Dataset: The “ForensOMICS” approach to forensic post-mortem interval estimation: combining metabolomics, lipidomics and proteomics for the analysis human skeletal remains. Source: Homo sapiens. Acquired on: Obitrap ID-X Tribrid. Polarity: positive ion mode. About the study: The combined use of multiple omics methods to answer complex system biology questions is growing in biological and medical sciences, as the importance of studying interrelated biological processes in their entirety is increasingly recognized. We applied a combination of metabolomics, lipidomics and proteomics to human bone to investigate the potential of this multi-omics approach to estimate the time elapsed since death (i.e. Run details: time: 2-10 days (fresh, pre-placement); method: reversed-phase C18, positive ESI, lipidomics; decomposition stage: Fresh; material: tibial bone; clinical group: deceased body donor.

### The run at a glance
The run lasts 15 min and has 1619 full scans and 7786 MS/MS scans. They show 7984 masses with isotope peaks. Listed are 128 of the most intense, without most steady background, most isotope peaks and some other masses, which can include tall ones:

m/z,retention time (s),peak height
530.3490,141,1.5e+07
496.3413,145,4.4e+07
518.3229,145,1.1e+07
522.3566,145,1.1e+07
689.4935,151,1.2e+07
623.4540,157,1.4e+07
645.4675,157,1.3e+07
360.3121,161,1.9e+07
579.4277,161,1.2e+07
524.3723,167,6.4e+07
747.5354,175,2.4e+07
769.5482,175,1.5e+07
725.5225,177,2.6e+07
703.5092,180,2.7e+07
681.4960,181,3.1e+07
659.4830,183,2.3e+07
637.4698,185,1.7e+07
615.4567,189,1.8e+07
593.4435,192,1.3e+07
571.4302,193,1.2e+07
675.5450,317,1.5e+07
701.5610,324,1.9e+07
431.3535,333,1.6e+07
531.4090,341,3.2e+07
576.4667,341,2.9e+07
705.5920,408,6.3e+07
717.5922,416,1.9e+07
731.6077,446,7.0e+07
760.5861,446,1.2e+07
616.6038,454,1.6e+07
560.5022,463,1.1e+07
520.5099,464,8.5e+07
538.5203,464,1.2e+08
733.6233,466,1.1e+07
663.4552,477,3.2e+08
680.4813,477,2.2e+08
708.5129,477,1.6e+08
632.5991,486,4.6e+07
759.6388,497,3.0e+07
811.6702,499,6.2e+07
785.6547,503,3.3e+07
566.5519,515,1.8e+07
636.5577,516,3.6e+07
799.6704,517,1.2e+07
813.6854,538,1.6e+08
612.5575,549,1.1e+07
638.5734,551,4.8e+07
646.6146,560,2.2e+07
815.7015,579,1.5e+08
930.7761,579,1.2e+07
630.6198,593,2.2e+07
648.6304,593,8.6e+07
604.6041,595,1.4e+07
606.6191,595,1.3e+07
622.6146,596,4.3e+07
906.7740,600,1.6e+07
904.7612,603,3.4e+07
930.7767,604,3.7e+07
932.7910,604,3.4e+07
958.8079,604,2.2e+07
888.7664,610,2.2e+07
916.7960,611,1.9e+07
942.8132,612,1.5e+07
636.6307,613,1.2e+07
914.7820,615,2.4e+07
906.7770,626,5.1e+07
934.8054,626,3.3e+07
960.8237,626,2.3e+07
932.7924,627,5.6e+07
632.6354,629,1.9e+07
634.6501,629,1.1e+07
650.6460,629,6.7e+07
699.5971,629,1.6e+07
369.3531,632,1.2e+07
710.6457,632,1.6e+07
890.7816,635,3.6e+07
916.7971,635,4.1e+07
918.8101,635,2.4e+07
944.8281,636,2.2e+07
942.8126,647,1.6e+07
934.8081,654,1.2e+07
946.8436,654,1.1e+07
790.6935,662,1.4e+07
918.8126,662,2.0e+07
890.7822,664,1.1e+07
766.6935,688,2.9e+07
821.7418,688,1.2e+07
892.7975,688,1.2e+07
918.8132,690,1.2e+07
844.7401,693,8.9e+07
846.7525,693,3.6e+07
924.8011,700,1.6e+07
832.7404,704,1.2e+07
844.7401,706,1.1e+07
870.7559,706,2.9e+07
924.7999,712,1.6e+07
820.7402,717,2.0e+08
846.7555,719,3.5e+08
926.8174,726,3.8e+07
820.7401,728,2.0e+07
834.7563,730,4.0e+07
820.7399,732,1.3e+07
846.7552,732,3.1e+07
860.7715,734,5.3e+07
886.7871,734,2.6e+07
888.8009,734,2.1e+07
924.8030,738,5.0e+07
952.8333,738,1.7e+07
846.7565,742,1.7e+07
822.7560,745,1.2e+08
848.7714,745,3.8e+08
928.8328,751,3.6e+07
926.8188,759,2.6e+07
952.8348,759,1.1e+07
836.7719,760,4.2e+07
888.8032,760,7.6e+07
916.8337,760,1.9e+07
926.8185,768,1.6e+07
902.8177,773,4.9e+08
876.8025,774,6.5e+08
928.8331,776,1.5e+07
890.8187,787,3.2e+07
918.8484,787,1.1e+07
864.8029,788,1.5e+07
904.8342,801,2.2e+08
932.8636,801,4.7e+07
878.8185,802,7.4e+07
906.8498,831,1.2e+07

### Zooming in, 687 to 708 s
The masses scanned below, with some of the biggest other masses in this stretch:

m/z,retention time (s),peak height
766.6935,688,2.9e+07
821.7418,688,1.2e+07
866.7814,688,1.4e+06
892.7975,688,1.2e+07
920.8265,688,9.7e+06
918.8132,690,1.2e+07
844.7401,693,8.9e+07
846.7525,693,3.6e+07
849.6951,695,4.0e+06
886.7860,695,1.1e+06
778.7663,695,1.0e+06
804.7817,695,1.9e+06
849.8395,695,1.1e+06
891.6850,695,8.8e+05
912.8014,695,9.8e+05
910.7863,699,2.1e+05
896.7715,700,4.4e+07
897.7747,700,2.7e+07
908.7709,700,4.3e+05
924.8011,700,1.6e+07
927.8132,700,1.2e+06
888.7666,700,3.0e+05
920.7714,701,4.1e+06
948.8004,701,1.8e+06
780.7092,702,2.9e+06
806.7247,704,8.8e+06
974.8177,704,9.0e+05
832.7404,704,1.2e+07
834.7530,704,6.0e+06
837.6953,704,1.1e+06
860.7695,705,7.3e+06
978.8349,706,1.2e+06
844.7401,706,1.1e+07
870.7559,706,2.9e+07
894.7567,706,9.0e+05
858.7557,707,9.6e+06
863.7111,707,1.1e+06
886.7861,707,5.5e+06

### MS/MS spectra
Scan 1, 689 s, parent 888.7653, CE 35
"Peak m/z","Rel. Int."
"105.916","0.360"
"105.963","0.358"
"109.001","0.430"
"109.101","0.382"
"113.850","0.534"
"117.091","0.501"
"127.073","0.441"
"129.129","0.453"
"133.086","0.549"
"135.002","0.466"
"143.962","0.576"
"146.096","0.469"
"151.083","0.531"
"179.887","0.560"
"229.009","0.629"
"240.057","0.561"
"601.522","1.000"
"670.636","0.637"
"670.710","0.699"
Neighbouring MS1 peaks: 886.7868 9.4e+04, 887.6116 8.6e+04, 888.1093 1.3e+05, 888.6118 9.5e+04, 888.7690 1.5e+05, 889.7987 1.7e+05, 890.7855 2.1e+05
Ion formula C55H102NO7+; adduct and structure open. This scan alone may not settle the call.

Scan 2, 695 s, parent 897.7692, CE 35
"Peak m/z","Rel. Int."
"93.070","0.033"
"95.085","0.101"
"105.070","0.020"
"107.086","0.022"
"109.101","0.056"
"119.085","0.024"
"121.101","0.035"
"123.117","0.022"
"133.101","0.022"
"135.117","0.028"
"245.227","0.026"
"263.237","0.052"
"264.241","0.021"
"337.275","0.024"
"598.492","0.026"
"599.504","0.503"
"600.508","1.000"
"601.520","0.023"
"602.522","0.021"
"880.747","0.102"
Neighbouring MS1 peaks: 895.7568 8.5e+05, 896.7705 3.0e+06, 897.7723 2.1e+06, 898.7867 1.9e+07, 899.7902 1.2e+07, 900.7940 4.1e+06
Ion C56H101N2O6+; neutral C56H97NO6, RDBE 9; structure open.
Peak formulas, by exact mass:
  599.504: C39H67O4+
  263.237: C18H31O+
  109.101: C8H13+
  95.085: C7H11+

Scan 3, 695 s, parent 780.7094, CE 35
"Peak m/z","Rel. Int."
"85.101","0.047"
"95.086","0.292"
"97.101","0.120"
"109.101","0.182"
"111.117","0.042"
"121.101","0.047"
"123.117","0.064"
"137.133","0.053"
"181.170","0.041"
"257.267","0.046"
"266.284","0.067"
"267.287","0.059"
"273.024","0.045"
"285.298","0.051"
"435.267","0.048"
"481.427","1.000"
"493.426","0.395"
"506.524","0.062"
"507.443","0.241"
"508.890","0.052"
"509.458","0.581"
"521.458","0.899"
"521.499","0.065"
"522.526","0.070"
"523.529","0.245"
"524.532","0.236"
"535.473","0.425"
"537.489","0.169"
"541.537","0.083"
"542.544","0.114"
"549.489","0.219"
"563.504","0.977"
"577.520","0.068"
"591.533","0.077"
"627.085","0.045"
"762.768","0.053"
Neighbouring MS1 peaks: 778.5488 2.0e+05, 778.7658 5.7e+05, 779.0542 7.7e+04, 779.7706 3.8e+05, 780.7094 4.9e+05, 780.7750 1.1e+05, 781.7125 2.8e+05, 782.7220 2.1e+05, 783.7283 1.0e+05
Level 3: TG 45:1 | C48H90O6 | [M+NH4]+. Sum composition; the individual chains are not resolved.
Peak formulas, by exact mass:
  591.533: C38H71O4+
  577.520: C37H69O4+
  563.504: C36H67O4+
  549.489: C35H65O4+
  542.544: C38H70O+•
  537.489: C34H65O4+
  535.473: C34H63O4+
  522.526: C34H68NO2+
  521.458: C33H61O4+
  509.458: C32H61O4+
  507.443: C32H59O4+
  493.426: C31H57O4+
  481.427: C30H57O4+
  266.284: C18H36N+
  137.133: C10H17+
  123.117: C9H15+
  121.101: C9H13+
  111.117: C8H15+
  109.101: C8H13+
  97.101: C7H13+
  95.086: C7H11+
  85.101: C6H13+

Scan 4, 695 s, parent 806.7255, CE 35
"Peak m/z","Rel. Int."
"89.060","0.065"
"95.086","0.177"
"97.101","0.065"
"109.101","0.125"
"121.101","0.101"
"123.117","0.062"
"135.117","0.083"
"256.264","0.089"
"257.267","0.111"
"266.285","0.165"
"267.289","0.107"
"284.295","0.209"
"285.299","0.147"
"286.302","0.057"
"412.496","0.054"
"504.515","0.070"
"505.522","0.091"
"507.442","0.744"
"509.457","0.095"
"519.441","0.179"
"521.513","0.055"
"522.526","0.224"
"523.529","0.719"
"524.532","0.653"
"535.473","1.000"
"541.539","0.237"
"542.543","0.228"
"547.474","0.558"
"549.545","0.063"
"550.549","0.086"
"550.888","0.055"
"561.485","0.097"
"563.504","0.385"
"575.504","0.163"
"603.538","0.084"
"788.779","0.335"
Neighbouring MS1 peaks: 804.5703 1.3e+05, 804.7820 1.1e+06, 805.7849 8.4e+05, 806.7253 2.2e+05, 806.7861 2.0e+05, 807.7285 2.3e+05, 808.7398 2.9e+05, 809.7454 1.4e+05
Ion formula C50H96NO6+; adduct and structure open.
Peak formulas, by exact mass:
  575.504: C37H67O4+
  563.504: C36H67O4+
  547.474: C35H63O4+
  542.543: C38H70O+•
  535.473: C34H63O4+
  524.532: C38H68+•
  522.526: C34H68NO2+
  519.441: C33H59O4+
  509.457: C32H61O4+
  507.442: C32H59O4+
  504.515: C34H66NO+
  284.295: C18H38NO+
  266.285: C18H36N+
  256.264: C16H34NO+
  135.117: C10H15+
  123.117: C9H15+
  121.101: C9H13+
  109.101: C8H13+
  97.101: C7H13+
  95.086: C7H11+

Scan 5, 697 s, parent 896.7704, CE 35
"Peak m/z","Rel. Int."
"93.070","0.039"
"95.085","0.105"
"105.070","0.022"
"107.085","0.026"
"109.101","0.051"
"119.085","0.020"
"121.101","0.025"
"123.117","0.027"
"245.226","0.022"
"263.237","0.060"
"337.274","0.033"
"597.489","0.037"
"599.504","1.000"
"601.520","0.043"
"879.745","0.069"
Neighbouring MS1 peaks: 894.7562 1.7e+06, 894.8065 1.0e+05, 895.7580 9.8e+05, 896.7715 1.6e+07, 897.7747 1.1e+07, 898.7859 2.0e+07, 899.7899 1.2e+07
[M+NH4]+ of TG 54:6, C57H98O6 (rule-based lipid annotation). Sum composition; the individual chains are not resolved.
Peak formulas, by exact mass:
  879.745: C57H99O6+ (loss of NH3)
  601.520: C39H69O4+
  599.504: C39H67O4+
  263.237: C18H31O+
  109.101: C8H13+
  95.085: C7H11+

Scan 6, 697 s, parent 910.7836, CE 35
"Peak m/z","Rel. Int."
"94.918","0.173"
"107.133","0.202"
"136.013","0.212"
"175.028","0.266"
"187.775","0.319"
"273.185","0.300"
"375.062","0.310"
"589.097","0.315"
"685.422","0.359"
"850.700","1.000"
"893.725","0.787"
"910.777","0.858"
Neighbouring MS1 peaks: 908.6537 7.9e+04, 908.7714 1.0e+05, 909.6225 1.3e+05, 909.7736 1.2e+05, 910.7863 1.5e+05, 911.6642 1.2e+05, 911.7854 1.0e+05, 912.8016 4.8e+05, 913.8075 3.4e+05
Ion formula probably C58H104NO6+. This scan alone may not settle the call.

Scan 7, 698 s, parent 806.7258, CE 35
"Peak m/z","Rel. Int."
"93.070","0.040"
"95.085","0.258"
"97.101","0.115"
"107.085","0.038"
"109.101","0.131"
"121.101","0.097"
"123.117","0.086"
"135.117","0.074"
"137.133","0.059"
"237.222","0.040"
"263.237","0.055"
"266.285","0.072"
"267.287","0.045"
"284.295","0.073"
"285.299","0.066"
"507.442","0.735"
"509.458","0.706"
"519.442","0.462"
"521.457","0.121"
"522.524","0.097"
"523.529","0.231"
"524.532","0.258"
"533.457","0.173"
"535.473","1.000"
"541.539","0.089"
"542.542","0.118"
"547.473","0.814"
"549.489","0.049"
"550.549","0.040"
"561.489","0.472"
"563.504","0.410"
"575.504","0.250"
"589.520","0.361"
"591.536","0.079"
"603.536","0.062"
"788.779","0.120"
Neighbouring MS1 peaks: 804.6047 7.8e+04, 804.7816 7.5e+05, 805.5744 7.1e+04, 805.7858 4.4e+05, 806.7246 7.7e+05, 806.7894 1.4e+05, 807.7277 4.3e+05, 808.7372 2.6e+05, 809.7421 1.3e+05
[M+NH4]+ of TG 47:2, C50H92O6 (rule-based lipid annotation).
Peak formulas, by exact mass:
  603.536: C39H71O4+
  591.536: C38H71O4+
  589.520: C38H69O4+
  575.504: C37H67O4+
  563.504: C36H67O4+
  561.489: C36H65O4+
  549.489: C35H65O4+
  547.473: C35H63O4+
  542.542: C38H70O+•
  535.473: C34H63O4+
  533.457: C34H61O4+
  524.532: C38H68+•
  522.524: C34H68NO2+
  521.457: C33H61O4+
  519.442: C33H59O4+
  509.458: C32H61O4+
  507.442: C32H59O4+
  284.295: C18H38NO+
  266.285: C18H36N+
  263.237: C18H31O+
  237.222: C16H29O+
  137.133: C10H17+
  135.117: C10H15+
  123.117: C9H15+
  121.101: C9H13+
  109.101: C8H13+
  97.101: C7H13+
  95.085: C7H11+

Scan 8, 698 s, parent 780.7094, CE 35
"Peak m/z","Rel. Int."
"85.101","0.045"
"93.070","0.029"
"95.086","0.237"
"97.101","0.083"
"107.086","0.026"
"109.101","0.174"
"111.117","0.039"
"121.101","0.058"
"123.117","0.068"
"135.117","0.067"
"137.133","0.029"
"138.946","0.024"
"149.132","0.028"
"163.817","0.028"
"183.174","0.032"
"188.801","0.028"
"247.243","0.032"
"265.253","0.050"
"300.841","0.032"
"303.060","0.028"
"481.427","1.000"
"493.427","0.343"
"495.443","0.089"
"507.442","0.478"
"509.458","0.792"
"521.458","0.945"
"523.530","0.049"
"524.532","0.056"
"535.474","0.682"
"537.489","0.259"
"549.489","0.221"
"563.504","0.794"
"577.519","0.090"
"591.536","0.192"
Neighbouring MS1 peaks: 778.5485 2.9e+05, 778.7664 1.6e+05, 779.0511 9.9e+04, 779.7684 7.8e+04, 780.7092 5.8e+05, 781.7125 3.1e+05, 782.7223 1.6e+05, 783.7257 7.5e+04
triacylglycerol; TG 45:1; C48H90O6; [M+NH4]+.
Peak formulas, by exact mass:
  591.536: C38H71O4+
  577.519: C37H69O4+
  563.504: C36H67O4+
  549.489: C35H65O4+
  537.489: C34H65O4+
  535.474: C34H63O4+
  521.458: C33H61O4+
  509.458: C32H61O4+
  507.442: C32H59O4+
  495.443: C31H59O4+
  493.427: C31H57O4+
  481.427: C30H57O4+
  265.253: C18H33O+
  135.117: C10H15+
  123.117: C9H15+
  121.101: C9H13+
  109.101: C8H13+
  97.101: C7H13+
  95.086: C7H11+
  85.101: C6H13+

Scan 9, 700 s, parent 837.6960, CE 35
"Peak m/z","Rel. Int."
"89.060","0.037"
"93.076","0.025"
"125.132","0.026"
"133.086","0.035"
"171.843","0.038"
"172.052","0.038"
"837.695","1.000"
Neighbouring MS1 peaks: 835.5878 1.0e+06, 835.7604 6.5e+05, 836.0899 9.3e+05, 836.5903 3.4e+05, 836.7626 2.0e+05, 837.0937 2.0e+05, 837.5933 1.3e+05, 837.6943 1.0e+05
Ion formula probably C52H94NaO6+.
Peak formulas, by exact mass:
  837.695: precursor
  172.052: C11H8O2+•
  125.132: C9H17+

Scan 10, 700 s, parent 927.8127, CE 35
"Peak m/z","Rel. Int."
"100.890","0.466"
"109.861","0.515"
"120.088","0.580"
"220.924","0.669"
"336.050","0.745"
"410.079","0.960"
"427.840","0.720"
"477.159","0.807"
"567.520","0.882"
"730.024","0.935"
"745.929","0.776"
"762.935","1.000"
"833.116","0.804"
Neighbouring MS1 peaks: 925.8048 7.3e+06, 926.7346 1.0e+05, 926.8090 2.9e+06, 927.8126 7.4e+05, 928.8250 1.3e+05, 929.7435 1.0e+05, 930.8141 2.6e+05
Ion formula probably C58H107N2O6+. Another ion of the same compound would help confirm this.

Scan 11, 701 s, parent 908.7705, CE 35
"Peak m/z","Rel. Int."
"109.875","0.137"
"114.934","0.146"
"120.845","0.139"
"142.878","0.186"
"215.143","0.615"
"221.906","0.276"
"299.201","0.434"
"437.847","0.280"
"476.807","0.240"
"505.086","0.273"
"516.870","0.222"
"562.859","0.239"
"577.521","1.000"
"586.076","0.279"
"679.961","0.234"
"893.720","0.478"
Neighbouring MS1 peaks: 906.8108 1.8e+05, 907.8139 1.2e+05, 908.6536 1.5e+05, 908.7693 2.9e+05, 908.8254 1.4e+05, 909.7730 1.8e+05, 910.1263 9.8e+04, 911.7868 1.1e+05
Ion formula probably C58H102NO6+. Much of the strong signal is not assigned to this ion.

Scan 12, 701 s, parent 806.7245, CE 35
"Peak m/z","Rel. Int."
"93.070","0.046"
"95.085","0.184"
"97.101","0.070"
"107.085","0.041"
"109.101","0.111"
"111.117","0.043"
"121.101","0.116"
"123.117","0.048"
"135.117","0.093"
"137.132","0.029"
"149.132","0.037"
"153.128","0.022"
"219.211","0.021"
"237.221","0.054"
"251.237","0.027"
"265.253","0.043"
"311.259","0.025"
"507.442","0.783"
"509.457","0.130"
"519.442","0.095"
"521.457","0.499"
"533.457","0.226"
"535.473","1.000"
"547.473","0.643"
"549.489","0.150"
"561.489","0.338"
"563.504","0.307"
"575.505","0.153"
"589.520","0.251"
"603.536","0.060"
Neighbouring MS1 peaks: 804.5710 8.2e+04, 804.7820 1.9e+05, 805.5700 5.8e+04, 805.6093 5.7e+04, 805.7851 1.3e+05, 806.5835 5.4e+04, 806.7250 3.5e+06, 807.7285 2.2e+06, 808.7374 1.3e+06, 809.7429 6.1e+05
Level 3: TG 47:2 | C50H92O6 | [M+NH4]+.
Peak formulas, by exact mass:
  603.536: C39H71O4+
  589.520: C38H69O4+
  575.505: C37H67O4+
  563.504: C36H67O4+
  561.489: C36H65O4+
  549.489: C35H65O4+
  547.473: C35H63O4+
  535.473: C34H63O4+
  533.457: C34H61O4+
  521.457: C33H61O4+
  519.442: C33H59O4+
  509.457: C32H61O4+
  507.442: C32H59O4+
  265.253: C18H33O+
  237.221: C16H29O+
  135.117: C10H15+
  123.117: C9H15+
  121.101: C9H13+
  111.117: C8H15+
  109.101: C8H13+
  107.085: C8H11+
  97.101: C7H13+
  95.085: C7H11+
  93.070: C7H9+

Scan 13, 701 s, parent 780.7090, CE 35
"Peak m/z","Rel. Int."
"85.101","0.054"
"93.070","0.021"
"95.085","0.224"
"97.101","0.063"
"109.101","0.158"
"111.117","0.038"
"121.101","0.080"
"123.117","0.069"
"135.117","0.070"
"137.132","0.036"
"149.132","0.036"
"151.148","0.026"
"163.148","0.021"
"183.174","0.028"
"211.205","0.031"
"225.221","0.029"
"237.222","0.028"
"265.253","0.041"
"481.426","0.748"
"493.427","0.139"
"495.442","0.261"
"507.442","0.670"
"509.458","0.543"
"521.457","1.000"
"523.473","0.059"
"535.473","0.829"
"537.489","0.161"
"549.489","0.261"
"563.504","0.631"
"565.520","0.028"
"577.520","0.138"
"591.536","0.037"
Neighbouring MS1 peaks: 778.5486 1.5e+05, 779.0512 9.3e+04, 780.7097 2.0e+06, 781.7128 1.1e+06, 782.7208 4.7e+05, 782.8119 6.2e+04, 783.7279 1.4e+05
Lipid: TG 45:1 (C48H90O6, [M+NH4]+). Sum composition; the individual chains are not resolved.
Peak formulas, by exact mass:
  577.520: C37H69O4+
  563.504: C36H67O4+
  549.489: C35H65O4+
  537.489: C34H65O4+
  535.473: C34H63O4+
  523.473: C33H63O4+
  521.457: C33H61O4+
  509.458: C32H61O4+
  507.442: C32H59O4+
  495.442: C31H59O4+
  493.427: C31H57O4+
  481.426: C30H57O4+
  265.253: C18H33O+
  135.117: C10H15+
  123.117: C9H15+
  121.101: C9H13+
  109.101: C8H13+
  97.101: C7H13+
  95.085: C7H11+
  85.101: C6H13+

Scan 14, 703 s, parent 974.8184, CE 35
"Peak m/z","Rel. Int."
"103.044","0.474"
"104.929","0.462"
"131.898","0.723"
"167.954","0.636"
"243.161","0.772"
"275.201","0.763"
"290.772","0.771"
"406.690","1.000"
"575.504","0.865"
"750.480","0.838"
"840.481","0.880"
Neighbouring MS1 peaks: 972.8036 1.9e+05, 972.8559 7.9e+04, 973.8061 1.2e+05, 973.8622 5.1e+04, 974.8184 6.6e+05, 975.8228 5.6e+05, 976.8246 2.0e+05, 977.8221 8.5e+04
Ion formula probably C63H108NO6+. Much of the strong signal is not assigned to this ion.

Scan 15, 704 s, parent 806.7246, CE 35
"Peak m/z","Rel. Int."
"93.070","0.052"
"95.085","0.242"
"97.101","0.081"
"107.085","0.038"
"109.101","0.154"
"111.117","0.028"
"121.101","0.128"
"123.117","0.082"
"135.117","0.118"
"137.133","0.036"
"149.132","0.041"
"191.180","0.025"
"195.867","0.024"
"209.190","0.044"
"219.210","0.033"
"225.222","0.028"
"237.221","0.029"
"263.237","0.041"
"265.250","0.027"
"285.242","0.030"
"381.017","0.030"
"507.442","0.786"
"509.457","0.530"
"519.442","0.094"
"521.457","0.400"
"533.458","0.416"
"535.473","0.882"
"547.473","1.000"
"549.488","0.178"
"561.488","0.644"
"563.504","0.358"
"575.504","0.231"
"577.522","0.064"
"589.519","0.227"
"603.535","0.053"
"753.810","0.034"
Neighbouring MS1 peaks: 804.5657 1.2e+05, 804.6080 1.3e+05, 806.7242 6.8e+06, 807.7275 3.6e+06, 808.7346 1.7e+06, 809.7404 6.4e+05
Level 3: TG 47:2 | C50H92O6 | [M+NH4]+.
Peak formulas, by exact mass:
  603.535: C39H71O4+
  589.519: C38H69O4+
  575.504: C37H67O4+
  563.504: C36H67O4+
  561.488: C36H65O4+
  549.488: C35H65O4+
  547.473: C35H63O4+
  535.473: C34H63O4+
  533.458: C34H61O4+
  521.457: C33H61O4+
  519.442: C33H59O4+
  509.457: C32H61O4+
  507.442: C32H59O4+
  263.237: C18H31O+
  209.190: C14H25O+
  149.132: C11H17+
  135.117: C10H15+
  123.117: C9H15+
  121.101: C9H13+
  109.101: C8H13+
  97.101: C7H13+
  95.085: C7H11+
  93.070: C7H9+

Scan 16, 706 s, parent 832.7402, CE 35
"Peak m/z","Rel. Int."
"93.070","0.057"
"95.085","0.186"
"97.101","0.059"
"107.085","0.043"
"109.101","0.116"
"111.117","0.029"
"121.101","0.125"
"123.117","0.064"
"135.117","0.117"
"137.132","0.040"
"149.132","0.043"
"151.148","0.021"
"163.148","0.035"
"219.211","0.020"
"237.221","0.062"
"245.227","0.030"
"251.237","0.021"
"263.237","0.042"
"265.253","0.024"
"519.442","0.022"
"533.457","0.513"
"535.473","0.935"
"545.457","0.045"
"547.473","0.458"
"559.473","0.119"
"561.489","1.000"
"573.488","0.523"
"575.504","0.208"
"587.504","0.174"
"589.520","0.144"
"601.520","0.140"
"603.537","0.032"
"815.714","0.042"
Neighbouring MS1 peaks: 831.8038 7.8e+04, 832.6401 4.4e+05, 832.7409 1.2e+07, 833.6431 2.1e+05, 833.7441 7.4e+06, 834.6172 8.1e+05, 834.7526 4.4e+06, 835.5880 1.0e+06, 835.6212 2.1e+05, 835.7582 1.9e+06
triacylglycerol; TG 49:3; C52H94O6; [M+NH4]+.
Peak formulas, by exact mass:
  815.714: C52H95O6+ (loss of NH3)
  601.520: C39H69O4+
  589.520: C38H69O4+
  587.504: C38H67O4+
  575.504: C37H67O4+
  573.488: C37H65O4+
  561.489: C36H65O4+
  559.473: C36H63O4+
  547.473: C35H63O4+
  545.457: C35H61O4+
  535.473: C34H63O4+
  533.457: C34H61O4+
  263.237: C18H31O+
  237.221: C16H29O+
  149.132: C11H17+
  135.117: C10H15+
  123.117: C9H15+
  121.101: C9H13+
  109.101: C8H13+
  107.085: C8H11+
  97.101: C7H13+
  95.085: C7H11+
  93.070: C7H9+

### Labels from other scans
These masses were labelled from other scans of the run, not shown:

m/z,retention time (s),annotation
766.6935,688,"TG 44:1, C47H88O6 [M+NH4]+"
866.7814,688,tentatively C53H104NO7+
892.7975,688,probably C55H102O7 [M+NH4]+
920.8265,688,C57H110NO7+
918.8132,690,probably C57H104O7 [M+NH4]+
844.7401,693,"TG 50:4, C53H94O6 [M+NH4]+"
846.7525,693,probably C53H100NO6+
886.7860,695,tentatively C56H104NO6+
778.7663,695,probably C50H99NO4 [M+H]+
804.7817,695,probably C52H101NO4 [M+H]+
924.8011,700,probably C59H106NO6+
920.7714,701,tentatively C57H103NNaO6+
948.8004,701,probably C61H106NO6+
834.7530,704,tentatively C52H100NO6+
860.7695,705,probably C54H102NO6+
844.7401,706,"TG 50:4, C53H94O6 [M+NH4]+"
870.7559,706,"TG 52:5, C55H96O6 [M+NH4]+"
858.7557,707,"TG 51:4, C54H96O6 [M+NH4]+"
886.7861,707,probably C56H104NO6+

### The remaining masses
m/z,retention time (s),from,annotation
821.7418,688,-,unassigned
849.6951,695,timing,probably [M+Na]+ of the molecule that gives 844.7401 (TG 50:4)
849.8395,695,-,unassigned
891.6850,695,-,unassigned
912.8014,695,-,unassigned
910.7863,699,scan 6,tentatively C58H104NO6+
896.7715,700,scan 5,"TG 54:6, C57H98O6 [M+NH4]+"
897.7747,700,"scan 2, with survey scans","probably an isotope peak of 896.7715, and not the ion that its scan alone suggests"
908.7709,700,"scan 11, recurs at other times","tentatively C58H102NO6+ (the spectrum may be mixed) (perhaps background, or a peak's tail)"
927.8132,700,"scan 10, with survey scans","probably an isotope peak of 924.8011, and not the ion that its scan alone suggests"
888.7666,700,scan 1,probably C55H102NO7+
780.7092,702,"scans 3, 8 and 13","TG 45:1, C48H90O6 [M+NH4]+"
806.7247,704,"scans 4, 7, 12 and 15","TG 47:2, C50H92O6 [M+NH4]+"
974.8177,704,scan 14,tentatively C63H108NO6+ (the spectrum may be mixed)
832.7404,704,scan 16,"TG 49:3, C52H94O6 [M+NH4]+"
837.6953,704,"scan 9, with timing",probably [M+Na]+ of the molecule that gives 832.7404 (TG 49:3)
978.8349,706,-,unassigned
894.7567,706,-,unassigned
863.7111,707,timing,probably [M+Na]+ of the molecule that gives 858.7557 (TG 51:4)

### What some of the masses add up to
- At 693 s, 2 masses probably come from one molecule, TG 50:4 (C53H94O6): 844.7401 [M+NH4]+ and 849.6951 [M+Na]+.
- At 704 s, 2 masses probably come from one molecule, TG 49:3 (C52H94O6): 832.7404 [M+NH4]+ and 837.6953 [M+Na]+.
- At 707 s, 2 masses probably come from one molecule, TG 51:4 (C54H96O6): 858.7557 [M+NH4]+ and 863.7111 [M+Na]+.